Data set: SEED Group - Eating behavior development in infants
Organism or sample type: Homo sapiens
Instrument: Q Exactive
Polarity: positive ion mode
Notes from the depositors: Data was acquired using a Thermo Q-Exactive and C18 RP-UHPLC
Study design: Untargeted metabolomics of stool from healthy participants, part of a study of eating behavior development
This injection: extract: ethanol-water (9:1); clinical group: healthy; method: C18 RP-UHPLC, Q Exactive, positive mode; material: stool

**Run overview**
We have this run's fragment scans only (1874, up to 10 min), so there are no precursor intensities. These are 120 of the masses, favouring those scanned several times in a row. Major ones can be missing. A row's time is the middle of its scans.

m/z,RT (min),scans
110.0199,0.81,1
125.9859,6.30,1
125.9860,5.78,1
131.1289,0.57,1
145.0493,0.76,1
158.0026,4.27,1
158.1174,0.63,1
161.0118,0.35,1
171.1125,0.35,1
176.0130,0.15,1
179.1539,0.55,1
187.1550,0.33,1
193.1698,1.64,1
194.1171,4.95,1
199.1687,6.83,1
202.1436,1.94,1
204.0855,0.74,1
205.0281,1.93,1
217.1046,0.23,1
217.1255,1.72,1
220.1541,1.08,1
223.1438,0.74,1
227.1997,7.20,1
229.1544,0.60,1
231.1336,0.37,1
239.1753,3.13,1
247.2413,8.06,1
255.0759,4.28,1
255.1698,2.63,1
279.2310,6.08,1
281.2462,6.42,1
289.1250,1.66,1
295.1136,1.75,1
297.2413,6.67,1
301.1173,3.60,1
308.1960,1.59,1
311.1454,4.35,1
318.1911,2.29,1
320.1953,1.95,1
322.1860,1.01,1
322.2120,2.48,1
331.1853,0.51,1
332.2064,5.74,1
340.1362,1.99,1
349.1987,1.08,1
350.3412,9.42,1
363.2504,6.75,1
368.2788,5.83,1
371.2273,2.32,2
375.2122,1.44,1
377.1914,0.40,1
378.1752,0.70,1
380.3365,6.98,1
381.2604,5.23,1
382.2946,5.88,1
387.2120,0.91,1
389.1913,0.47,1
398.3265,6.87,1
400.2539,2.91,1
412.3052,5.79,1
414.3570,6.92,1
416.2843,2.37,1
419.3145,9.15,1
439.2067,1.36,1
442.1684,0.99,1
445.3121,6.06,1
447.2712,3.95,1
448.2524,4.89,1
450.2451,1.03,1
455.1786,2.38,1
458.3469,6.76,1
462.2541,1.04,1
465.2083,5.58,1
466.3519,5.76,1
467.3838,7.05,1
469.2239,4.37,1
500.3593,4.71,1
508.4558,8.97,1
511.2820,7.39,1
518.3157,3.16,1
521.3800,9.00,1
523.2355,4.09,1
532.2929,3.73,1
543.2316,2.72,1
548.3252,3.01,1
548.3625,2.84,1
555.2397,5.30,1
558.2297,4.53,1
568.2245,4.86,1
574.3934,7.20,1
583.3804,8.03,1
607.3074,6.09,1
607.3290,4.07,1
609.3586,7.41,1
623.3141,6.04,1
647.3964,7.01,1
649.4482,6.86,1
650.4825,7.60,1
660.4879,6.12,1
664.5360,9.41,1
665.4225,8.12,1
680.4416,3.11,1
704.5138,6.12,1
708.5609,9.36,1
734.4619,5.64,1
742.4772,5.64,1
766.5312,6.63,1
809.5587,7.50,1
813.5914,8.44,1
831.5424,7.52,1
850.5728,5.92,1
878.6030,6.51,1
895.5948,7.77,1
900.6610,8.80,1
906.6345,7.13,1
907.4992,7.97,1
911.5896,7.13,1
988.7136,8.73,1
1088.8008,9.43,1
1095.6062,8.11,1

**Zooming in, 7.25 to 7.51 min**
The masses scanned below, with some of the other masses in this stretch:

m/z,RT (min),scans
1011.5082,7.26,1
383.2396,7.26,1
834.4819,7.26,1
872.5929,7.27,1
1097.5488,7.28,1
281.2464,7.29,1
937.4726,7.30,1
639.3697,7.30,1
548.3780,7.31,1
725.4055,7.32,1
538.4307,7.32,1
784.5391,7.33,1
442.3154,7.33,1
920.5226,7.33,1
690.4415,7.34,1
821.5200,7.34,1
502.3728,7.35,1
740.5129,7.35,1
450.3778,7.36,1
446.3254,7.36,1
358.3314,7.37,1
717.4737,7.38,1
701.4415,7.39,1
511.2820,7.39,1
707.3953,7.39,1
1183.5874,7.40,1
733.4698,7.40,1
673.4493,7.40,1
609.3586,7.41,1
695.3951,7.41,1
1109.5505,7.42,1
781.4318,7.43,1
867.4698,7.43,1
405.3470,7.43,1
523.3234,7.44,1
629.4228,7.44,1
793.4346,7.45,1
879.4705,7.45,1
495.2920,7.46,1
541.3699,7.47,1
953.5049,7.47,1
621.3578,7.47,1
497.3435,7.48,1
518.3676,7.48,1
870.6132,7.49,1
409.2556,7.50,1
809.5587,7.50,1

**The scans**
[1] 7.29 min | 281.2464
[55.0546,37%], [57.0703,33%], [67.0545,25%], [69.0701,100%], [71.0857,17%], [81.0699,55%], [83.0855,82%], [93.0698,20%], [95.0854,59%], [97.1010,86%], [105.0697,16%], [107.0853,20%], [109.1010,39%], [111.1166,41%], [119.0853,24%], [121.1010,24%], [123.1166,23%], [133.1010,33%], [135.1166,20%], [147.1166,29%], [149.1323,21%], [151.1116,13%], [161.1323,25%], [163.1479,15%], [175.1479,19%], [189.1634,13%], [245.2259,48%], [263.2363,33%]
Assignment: Composition C18H33O2+; not identified further.
Fragment ions:
55.0546 C4H7+
57.0703 C4H9+
67.0545 C5H7+
69.0701 C5H9+
71.0857 C5H11+
81.0699 C6H9+
83.0855 C6H11+
93.0698 C7H9+
95.0854 C7H11+
97.1010 C7H13+
105.0697 C8H9+
107.0853 C8H11+
109.1010 C8H13+
111.1166 C8H15+
119.0853 C9H11+
121.1010 C9H13+
123.1166 C9H15+
135.1166 C10H15+
147.1166 C11H15+
149.1323 C11H17+
151.1116 C10H15O+
163.1479 C12H19+
245.2259 C18H29+ (2 H2O lost)
263.2363 C18H31O+ (H2O lost)

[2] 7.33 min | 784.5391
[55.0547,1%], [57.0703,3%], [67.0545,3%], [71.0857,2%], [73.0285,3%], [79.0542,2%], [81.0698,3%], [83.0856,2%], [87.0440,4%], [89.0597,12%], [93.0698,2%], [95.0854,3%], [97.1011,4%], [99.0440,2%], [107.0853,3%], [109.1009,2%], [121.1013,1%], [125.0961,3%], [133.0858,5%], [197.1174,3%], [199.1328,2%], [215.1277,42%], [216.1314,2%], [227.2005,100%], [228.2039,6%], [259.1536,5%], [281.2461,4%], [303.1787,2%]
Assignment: C39H78NO14+; most likely C39H74O14 as [M+NH4]+. No structure assigned.
Fragment ions:
87.0440 C4H7O2+
89.0597 C4H9O2+
215.1277 C11H19O4+
227.2005 C14H27O2+
259.1536 C13H23O5+

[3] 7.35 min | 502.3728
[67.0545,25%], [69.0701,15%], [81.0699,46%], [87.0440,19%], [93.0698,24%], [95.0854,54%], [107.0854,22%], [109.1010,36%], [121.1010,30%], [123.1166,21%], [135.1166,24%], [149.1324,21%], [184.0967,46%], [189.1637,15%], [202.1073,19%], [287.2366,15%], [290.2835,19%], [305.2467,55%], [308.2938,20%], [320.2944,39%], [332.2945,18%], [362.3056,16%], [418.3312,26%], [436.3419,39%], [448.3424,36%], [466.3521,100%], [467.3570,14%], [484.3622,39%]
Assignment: Best ion formula, uncertain: C27H52NO7+.
Fragment ions:
67.0545 C5H7+
69.0701 C5H9+
81.0699 C6H9+
87.0440 C4H7O2+
93.0698 C7H9+
95.0854 C7H11+
107.0854 C8H11+
109.1010 C8H13+
121.1010 C9H13+
123.1166 C9H15+
135.1166 C10H15+
149.1324 C11H17+
184.0967 C9H14NO3+
189.1637 C14H21+
202.1073 C9H16NO4+
290.2835 C20H36N+
308.2938 C20H38NO+
320.2944 C21H38NO+
418.3312 C26H44NO3+
436.3419 C26H46NO4+
448.3424 C27H46NO4+ (3 H2O lost)
466.3521 C27H48NO5+ (2 H2O lost)
484.3622 C27H50NO6+ (H2O lost)

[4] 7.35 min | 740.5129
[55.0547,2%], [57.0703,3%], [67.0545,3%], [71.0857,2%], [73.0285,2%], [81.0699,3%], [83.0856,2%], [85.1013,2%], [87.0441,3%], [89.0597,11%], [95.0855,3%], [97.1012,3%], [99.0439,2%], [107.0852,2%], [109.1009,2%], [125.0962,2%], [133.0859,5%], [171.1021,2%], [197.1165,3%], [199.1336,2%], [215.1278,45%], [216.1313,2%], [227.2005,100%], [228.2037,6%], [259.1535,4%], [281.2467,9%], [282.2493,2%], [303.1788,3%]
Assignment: C37H74NO13+; most likely C37H70O13 as [M+NH4]+. No structure assigned.
Fragment ions:
89.0597 C4H9O2+
215.1278 C11H19O4+
227.2005 C14H27O2+
259.1535 C13H23O5+
281.2467 C18H33O2+
Ranked candidates for C37H70O13 [M+NH4]+:
CCCCCCCCCCCC(=O)OCCOCCOCCOCCOCCOCCOCCOCCOC(=O)CCCCCCCC(=O)O (in silico): 15%
C#CCOCCOCCOCCOCCOCCOCCOCCOCCOCCOCCOCCOC(=O)CCCCCCCCCCC: 3%
none of these: 82%

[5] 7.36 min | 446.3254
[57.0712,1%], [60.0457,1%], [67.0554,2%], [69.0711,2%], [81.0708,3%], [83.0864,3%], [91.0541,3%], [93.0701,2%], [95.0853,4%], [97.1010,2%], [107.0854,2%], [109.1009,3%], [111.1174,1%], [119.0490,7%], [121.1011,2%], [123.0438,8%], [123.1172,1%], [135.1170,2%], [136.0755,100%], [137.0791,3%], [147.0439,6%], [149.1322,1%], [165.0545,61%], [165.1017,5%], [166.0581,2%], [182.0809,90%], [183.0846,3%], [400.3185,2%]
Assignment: Composition C27H44NO4+; not identified further.
Fragment ions:
95.0853 C7H11+
119.0490 C8H7O+
123.0438 C7H7O2+
136.0755 C8H10NO+
147.0439 C9H7O2+
165.0545 C9H9O3+
182.0809 C9H12NO3+

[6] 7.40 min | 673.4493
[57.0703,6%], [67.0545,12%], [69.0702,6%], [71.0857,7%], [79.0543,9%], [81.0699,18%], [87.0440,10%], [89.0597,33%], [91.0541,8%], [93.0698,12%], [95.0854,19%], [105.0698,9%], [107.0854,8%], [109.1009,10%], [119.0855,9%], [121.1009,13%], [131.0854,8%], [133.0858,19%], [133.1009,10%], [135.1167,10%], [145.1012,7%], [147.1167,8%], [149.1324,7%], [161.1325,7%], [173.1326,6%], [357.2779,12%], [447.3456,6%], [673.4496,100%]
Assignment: Best ion formula, uncertain: C34H66NaO11+. This ion alone may not settle the call.
Fragment ions:
57.0703 C4H9+
67.0545 C5H7+
69.0702 C5H9+
71.0857 C5H11+
79.0543 C6H7+
81.0699 C6H9+
87.0440 C4H7O2+
89.0597 C4H9O2+
91.0541 C7H7+
93.0698 C7H9+
95.0854 C7H11+
105.0698 C8H9+
107.0854 C8H11+
109.1009 C8H13+
119.0855 C9H11+
121.1009 C9H13+
131.0854 C10H11+
135.1167 C10H15+
145.1012 C11H13+
147.1167 C11H15+
149.1324 C11H17+
161.1325 C12H17+
173.1326 C13H17+
447.3456 C26H48NaO4+
673.4496 C34H66NaO11+ precursor

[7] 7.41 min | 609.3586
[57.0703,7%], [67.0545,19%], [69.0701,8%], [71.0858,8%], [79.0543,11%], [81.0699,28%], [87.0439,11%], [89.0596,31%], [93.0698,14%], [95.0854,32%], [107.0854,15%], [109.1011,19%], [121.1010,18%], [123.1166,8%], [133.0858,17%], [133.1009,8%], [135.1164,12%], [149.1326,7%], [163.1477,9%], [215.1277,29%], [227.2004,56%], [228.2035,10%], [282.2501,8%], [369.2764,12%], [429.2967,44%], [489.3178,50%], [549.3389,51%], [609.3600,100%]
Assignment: Neutral losses: C2H4O2 to 549.3389, C6H12O6 to 429.2967. Low-mass fragments fit 163.1477 C12H19+, 149.1326 C11H17+, 135.1164 C10H15+, 123.1166 C9H15+, 121.1010 C9H13+, 109.1011 C8H13+, 107.0854 C8H11+, 95.0854 C7H11+, 93.0698 C7H9+, 89.0596 C4H9O2+, 87.0439 C4H7O2+, 81.0699 C6H9+, 79.0543 C6H7+, 71.0858 C5H11+, 69.0701 C5H9+, 67.0545 C5H7+, 57.0703 C4H9+. Commonly read as 89.0596 (polyethylene glycol unit), though other structures fit. Formula candidates: C31H54NaO10+, score 0.17. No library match.

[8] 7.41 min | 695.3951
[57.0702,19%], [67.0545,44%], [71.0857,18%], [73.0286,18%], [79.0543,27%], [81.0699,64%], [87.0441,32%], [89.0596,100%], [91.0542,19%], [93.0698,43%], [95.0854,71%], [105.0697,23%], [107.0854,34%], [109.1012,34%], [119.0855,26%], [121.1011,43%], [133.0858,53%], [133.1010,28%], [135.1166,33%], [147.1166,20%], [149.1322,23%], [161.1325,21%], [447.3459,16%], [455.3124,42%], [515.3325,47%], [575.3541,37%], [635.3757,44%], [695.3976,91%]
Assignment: Neutral losses: C2H4O2 to 635.3757, C6H12O6 to 515.3325. Low-mass fragments fit 161.1325 C12H17+, 149.1322 C11H17+, 147.1166 C11H15+, 135.1166 C10H15+, 121.1011 C9H13+, 119.0855 C9H11+, 109.1012 C8H13+, 107.0854 C8H11+, 105.0697 C8H9+, 95.0854 C7H11+, 93.0698 C7H9+, 91.0542 C7H7+, 89.0596 C4H9O2+, 87.0441 C4H7O2+, 81.0699 C6H9+, 79.0543 C6H7+, 73.0286 C3H5O2+, 71.0857 C5H11+, 67.0545 C5H7+, 57.0702 C4H9+. Commonly read as 91.0542 (benzyl or tropylium), 89.0596 (polyethylene glycol unit), though other structures fit. Formula candidates: C32H59N2O14+, score 0.14. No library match.

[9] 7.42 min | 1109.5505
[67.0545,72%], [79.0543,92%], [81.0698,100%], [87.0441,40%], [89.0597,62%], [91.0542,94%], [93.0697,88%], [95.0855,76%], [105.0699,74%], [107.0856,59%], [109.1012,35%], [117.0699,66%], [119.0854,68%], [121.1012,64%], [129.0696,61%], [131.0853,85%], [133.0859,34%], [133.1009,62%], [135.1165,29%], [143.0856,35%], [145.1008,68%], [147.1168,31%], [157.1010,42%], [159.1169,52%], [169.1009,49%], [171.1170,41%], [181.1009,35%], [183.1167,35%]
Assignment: Low-mass fragments fit 171.1170 C13H15+, 169.1009 C13H13+, 159.1169 C12H15+, 157.1010 C12H13+, 147.1168 C11H15+, 145.1008 C11H13+, 143.0856 C11H11+, 135.1165 C10H15+, 131.0853 C10H11+, 129.0696 C10H9+, 121.1012 C9H13+, 119.0854 C9H11+, 117.0699 C9H9+, 109.1012 C8H13+, 107.0856 C8H11+, 105.0699 C8H9+, 95.0855 C7H11+, 93.0697 C7H9+, 91.0542 C7H7+, 89.0597 C4H9O2+, 87.0441 C4H7O2+, 81.0698 C6H9+, 79.0543 C6H7+, 67.0545 C5H7+. Commonly read as 91.0542 (benzyl or tropylium), 89.0597 (polyethylene glycol unit), though other structures fit. No formula scored well. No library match.

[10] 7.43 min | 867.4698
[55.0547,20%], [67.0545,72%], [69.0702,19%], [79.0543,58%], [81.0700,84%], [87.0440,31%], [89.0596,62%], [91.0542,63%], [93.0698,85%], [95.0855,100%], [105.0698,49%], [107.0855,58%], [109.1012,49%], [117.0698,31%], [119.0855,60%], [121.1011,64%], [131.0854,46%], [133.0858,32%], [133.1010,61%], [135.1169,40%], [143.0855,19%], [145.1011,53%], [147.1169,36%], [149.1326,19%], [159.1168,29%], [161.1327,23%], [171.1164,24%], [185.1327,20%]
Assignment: C43H72NaO16+; most likely C43H72O16 as [M+Na]+. No structure assigned. This ion alone may not settle the call.
Fragment ions:
55.0547 C4H7+
67.0545 C5H7+
69.0702 C5H9+
79.0543 C6H7+
81.0700 C6H9+
87.0440 C4H7O2+
89.0596 C4H9O2+
91.0542 C7H7+
93.0698 C7H9+
95.0855 C7H11+
105.0698 C8H9+
107.0855 C8H11+
109.1012 C8H13+
117.0698 C9H9+
119.0855 C9H11+
121.1011 C9H13+
131.0854 C10H11+
135.1169 C10H15+
143.0855 C11H11+
145.1011 C11H13+
147.1169 C11H15+
149.1326 C11H17+
159.1168 C12H15+
161.1327 C12H17+
171.1164 C13H15+
185.1327 C14H17+

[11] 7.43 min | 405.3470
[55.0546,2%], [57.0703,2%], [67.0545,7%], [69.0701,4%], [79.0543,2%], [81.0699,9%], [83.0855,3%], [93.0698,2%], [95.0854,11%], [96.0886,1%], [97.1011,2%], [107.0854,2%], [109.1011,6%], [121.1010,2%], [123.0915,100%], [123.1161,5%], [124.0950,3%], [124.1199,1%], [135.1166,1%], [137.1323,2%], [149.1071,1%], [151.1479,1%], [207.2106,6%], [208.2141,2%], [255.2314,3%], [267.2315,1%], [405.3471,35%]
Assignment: Best ion formula, uncertain: C25H45N2O2+.
Fragment ions:
67.0545 C5H7+
81.0699 C6H9+
95.0854 C7H11+
109.1011 C8H13+
123.0915 C7H11N2+
123.1161 C9H15+
207.2106 C15H27+
405.3471 C25H45N2O2+ precursor

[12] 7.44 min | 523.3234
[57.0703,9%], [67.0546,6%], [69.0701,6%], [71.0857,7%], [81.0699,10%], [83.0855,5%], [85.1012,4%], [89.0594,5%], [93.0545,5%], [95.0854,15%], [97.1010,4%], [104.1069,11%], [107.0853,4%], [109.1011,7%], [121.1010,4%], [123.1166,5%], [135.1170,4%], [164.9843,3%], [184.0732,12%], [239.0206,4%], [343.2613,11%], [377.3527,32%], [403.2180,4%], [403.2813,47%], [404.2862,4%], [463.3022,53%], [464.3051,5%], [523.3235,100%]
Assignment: C27H48NaO8+; most likely C27H48O8 as [M+Na]+. No structure assigned.
Fragment ions:
57.0703 C4H9+
67.0546 C5H7+
69.0701 C5H9+
71.0857 C5H11+
81.0699 C6H9+
83.0855 C6H11+
85.1012 C6H13+
93.0545 C3H9O3+
95.0854 C7H11+
97.1010 C7H13+
107.0853 C8H11+
109.1011 C8H13+
121.1010 C9H13+
123.1166 C9H15+
135.1170 C10H15+
343.2613 C21H36NaO2+
403.2813 C23H40NaO4+
463.3022 C25H44NaO6+ (C2H4O2 lost)
523.3235 C27H48NaO8+ precursor
Ranked candidates for C27H48O8 [M+Na]+:
2,3-diacetyloxypropyl 12-acetyloxyoctadecanoate, CCCCCCC(CCCCCCCCCCC(=O)OCC(COC(C)=O)OC(C)=O)OC(C)=O: 12%
none of these: 88%

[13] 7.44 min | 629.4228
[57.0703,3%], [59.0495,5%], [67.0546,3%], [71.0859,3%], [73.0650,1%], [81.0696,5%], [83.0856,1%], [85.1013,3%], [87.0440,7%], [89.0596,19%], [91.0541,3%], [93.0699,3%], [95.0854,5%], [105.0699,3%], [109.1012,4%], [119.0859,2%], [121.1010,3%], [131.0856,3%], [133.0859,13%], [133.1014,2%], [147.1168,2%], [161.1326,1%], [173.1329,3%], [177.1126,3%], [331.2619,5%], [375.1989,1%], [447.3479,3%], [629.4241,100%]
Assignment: Best ion formula, uncertain: C32H62NaO10+. This ion alone may not settle the call.
Fragment ions:
57.0703 C4H9+
59.0495 C3H7O+
67.0546 C5H7+
71.0859 C5H11+
73.0650 C4H9O+
81.0696 C6H9+
83.0856 C6H11+
85.1013 C6H13+
87.0440 C4H7O2+
89.0596 C4H9O2+
91.0541 C7H7+
93.0699 C7H9+
95.0854 C7H11+
105.0699 C8H9+
109.1012 C8H13+
119.0859 C9H11+
121.1010 C9H13+
131.0856 C10H11+
147.1168 C11H15+
161.1326 C12H17+
173.1329 C13H17+
177.1126 C8H17O4+
629.4241 C32H62NaO10+ precursor

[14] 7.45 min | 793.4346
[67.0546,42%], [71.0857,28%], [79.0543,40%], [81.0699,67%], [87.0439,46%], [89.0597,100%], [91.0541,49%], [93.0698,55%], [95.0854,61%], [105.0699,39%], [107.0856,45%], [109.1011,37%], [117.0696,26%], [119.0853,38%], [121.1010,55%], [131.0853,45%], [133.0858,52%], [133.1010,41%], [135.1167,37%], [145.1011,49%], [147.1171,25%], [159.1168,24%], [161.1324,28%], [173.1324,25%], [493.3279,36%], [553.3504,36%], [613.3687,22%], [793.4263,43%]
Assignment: Low-mass fragments fit 173.1324 C13H17+, 161.1324 C12H17+, 159.1168 C12H15+, 147.1171 C11H15+, 145.1011 C11H13+, 135.1167 C10H15+, 131.0853 C10H11+, 121.1010 C9H13+, 119.0853 C9H11+, 117.0696 C9H9+, 109.1011 C8H13+, 107.0856 C8H11+, 105.0699 C8H9+, 95.0854 C7H11+, 93.0698 C7H9+, 91.0541 C7H7+, 89.0597 C4H9O2+, 87.0439 C4H7O2+, 81.0699 C6H9+, 79.0543 C6H7+, 71.0857 C5H11+, 67.0546 C5H7+. Commonly read as 91.0541 (benzyl or tropylium), 89.0597 (polyethylene glycol unit), though other structures fit. No formula scored well. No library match.

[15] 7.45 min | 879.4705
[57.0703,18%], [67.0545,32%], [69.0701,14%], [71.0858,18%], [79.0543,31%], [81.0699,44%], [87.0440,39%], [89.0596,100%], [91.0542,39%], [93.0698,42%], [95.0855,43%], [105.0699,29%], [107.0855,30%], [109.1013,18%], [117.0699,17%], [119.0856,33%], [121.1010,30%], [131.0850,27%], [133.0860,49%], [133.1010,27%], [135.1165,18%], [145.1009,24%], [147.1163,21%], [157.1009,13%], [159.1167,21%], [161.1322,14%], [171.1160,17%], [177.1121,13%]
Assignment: Best ion formula, uncertain: C44H72NaO16+. This ion alone may not settle the call.
Fragment ions:
57.0703 C4H9+
67.0545 C5H7+
69.0701 C5H9+
71.0858 C5H11+
79.0543 C6H7+
81.0699 C6H9+
87.0440 C4H7O2+
89.0596 C4H9O2+
91.0542 C7H7+
93.0698 C7H9+
95.0855 C7H11+
105.0699 C8H9+
107.0855 C8H11+
109.1013 C8H13+
117.0699 C9H9+
119.0856 C9H11+
121.1010 C9H13+
131.0850 C10H11+
135.1165 C10H15+
145.1009 C11H13+
147.1163 C11H15+
157.1009 C12H13+
159.1167 C12H15+
161.1322 C12H17+
171.1160 C13H15+
177.1121 C8H17O4+

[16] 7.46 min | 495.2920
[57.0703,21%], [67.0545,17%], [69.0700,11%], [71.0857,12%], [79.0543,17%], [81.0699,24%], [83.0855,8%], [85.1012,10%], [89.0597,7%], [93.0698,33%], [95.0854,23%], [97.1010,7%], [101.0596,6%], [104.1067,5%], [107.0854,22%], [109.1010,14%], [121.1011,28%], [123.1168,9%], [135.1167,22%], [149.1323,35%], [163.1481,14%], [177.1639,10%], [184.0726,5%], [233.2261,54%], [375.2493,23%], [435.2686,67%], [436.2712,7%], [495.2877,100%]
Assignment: Low-mass fragments fit 163.1481 C12H19+, 149.1323 C11H17+, 135.1167 C10H15+, 123.1168 C9H15+, 121.1011 C9H13+, 109.1010 C8H13+, 107.0854 C8H11+, 104.1067 C5H14NO+, 97.1010 C7H13+, 95.0854 C7H11+, 93.0698 C7H9+, 89.0597 C4H9O2+, 85.1012 C6H13+, 83.0855 C6H11+, 81.0699 C6H9+, 79.0543 C6H7+, 71.0857 C5H11+, 69.0700 C5H9+, 67.0545 C5H7+, 57.0703 C4H9+. Formula candidates: C25H44NaO8+, score 0.09. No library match.

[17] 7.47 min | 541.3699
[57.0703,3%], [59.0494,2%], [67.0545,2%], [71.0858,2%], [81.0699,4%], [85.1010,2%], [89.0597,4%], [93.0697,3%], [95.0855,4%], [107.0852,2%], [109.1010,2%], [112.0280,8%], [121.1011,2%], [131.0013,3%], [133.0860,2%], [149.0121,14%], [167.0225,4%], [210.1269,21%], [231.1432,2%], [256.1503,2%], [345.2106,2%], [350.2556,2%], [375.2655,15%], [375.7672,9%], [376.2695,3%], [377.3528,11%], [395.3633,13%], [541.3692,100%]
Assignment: Low-mass fragments fit 121.1011 C9H13+, 109.1010 C8H13+, 107.0852 C8H11+, 95.0855 C7H11+, 93.0697 C7H9+, 89.0597 C4H9O2+, 85.1010 C6H13+, 81.0699 C6H9+, 71.0858 C5H11+, 67.0545 C5H7+, 59.0494 C3H7O+, 57.0703 C4H9+. Commonly read as 89.0597 (polyethylene glycol unit), though other structures fit. No formula scored well. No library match.

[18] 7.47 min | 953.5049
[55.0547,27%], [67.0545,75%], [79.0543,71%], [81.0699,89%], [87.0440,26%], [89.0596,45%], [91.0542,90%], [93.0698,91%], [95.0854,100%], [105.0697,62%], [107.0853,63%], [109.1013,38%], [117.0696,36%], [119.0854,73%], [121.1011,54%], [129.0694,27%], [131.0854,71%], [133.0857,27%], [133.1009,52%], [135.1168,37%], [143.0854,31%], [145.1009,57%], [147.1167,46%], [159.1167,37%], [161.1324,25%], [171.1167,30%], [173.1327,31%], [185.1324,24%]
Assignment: Best ion formula, uncertain: C47H78NaO18+. This ion alone may not settle the call.
Fragment ions:
55.0547 C4H7+
67.0545 C5H7+
79.0543 C6H7+
81.0699 C6H9+
87.0440 C4H7O2+
89.0596 C4H9O2+
91.0542 C7H7+
93.0698 C7H9+
95.0854 C7H11+
105.0697 C8H9+
107.0853 C8H11+
109.1013 C8H13+
117.0696 C9H9+
119.0854 C9H11+
121.1011 C9H13+
129.0694 C10H9+
131.0854 C10H11+
135.1168 C10H15+
143.0854 C11H11+
145.1009 C11H13+
147.1167 C11H15+
159.1167 C12H15+
161.1324 C12H17+
171.1167 C13H15+
173.1327 C13H17+
185.1324 C14H17+

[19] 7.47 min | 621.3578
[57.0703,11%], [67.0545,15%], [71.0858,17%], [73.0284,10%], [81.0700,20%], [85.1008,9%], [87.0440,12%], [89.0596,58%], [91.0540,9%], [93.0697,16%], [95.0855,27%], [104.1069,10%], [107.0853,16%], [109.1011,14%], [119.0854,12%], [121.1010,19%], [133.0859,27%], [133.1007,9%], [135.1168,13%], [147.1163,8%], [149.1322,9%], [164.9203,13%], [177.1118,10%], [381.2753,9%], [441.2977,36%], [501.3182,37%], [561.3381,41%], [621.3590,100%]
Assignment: Neutral losses: C2H4O2 to 561.3381, C6H12O6 to 441.2977. Low-mass fragments fit 149.1322 C11H17+, 147.1163 C11H15+, 135.1168 C10H15+, 121.1010 C9H13+, 119.0854 C9H11+, 109.1011 C8H13+, 107.0853 C8H11+, 104.1069 C5H14NO+, 95.0855 C7H11+, 93.0697 C7H9+, 91.0540 C7H7+, 89.0596 C4H9O2+, 87.0440 C4H7O2+, 85.1008 C6H13+, 81.0700 C6H9+, 73.0284 C3H5O2+, 71.0858 C5H11+, 67.0545 C5H7+, 57.0703 C4H9+. Commonly read as 104.1069 (choline), 91.0540 (benzyl or tropylium), 89.0596 (polyethylene glycol unit), though other structures fit. Formula candidates: C29H53N2O12+, score 0.10. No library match.

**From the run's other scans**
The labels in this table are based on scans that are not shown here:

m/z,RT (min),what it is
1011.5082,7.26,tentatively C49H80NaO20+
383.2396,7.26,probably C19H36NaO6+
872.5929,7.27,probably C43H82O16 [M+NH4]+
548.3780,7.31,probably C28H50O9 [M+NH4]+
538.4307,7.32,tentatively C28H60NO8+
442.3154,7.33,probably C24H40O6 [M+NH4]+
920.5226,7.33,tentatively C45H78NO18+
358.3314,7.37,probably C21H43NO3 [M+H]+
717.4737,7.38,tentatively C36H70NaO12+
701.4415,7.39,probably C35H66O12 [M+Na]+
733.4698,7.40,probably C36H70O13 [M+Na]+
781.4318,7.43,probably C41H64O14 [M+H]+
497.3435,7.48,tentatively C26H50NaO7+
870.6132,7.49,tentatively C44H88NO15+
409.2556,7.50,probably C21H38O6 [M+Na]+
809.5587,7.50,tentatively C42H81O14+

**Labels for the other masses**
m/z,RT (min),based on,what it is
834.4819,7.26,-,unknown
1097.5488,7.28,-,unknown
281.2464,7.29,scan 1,C18H33O2+
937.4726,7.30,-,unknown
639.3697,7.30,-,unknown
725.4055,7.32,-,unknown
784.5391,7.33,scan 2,probably C39H74O14 [M+NH4]+
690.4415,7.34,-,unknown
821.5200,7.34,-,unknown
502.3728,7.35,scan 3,tentatively C27H52NO7+
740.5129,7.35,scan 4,probably C37H70O13 [M+NH4]+
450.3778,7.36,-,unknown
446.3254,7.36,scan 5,C27H44NO4+
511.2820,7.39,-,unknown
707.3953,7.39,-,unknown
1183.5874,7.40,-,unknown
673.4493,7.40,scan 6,tentatively C34H66NaO11+
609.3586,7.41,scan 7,unknown
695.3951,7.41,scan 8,unknown
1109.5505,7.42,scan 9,unknown
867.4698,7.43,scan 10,probably C43H72O16 [M+Na]+
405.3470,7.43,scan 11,tentatively C25H45N2O2+
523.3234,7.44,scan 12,probably C27H48O8 [M+Na]+
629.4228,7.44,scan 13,tentatively C32H62NaO10+
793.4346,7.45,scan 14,unknown
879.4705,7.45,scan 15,tentatively C44H72NaO16+
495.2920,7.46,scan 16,unknown
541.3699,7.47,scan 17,unknown
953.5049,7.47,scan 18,tentatively C47H78NaO18+
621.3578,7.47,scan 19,unknown
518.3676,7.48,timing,probably [M+NH4]+ of the molecule that gives 523.3234 (C27H48O8)

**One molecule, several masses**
- At 7.44 min, 2 masses probably come from one molecule, C27H48O8: 523.3234 [M+Na]+ and 518.3676 [M+NH4]+.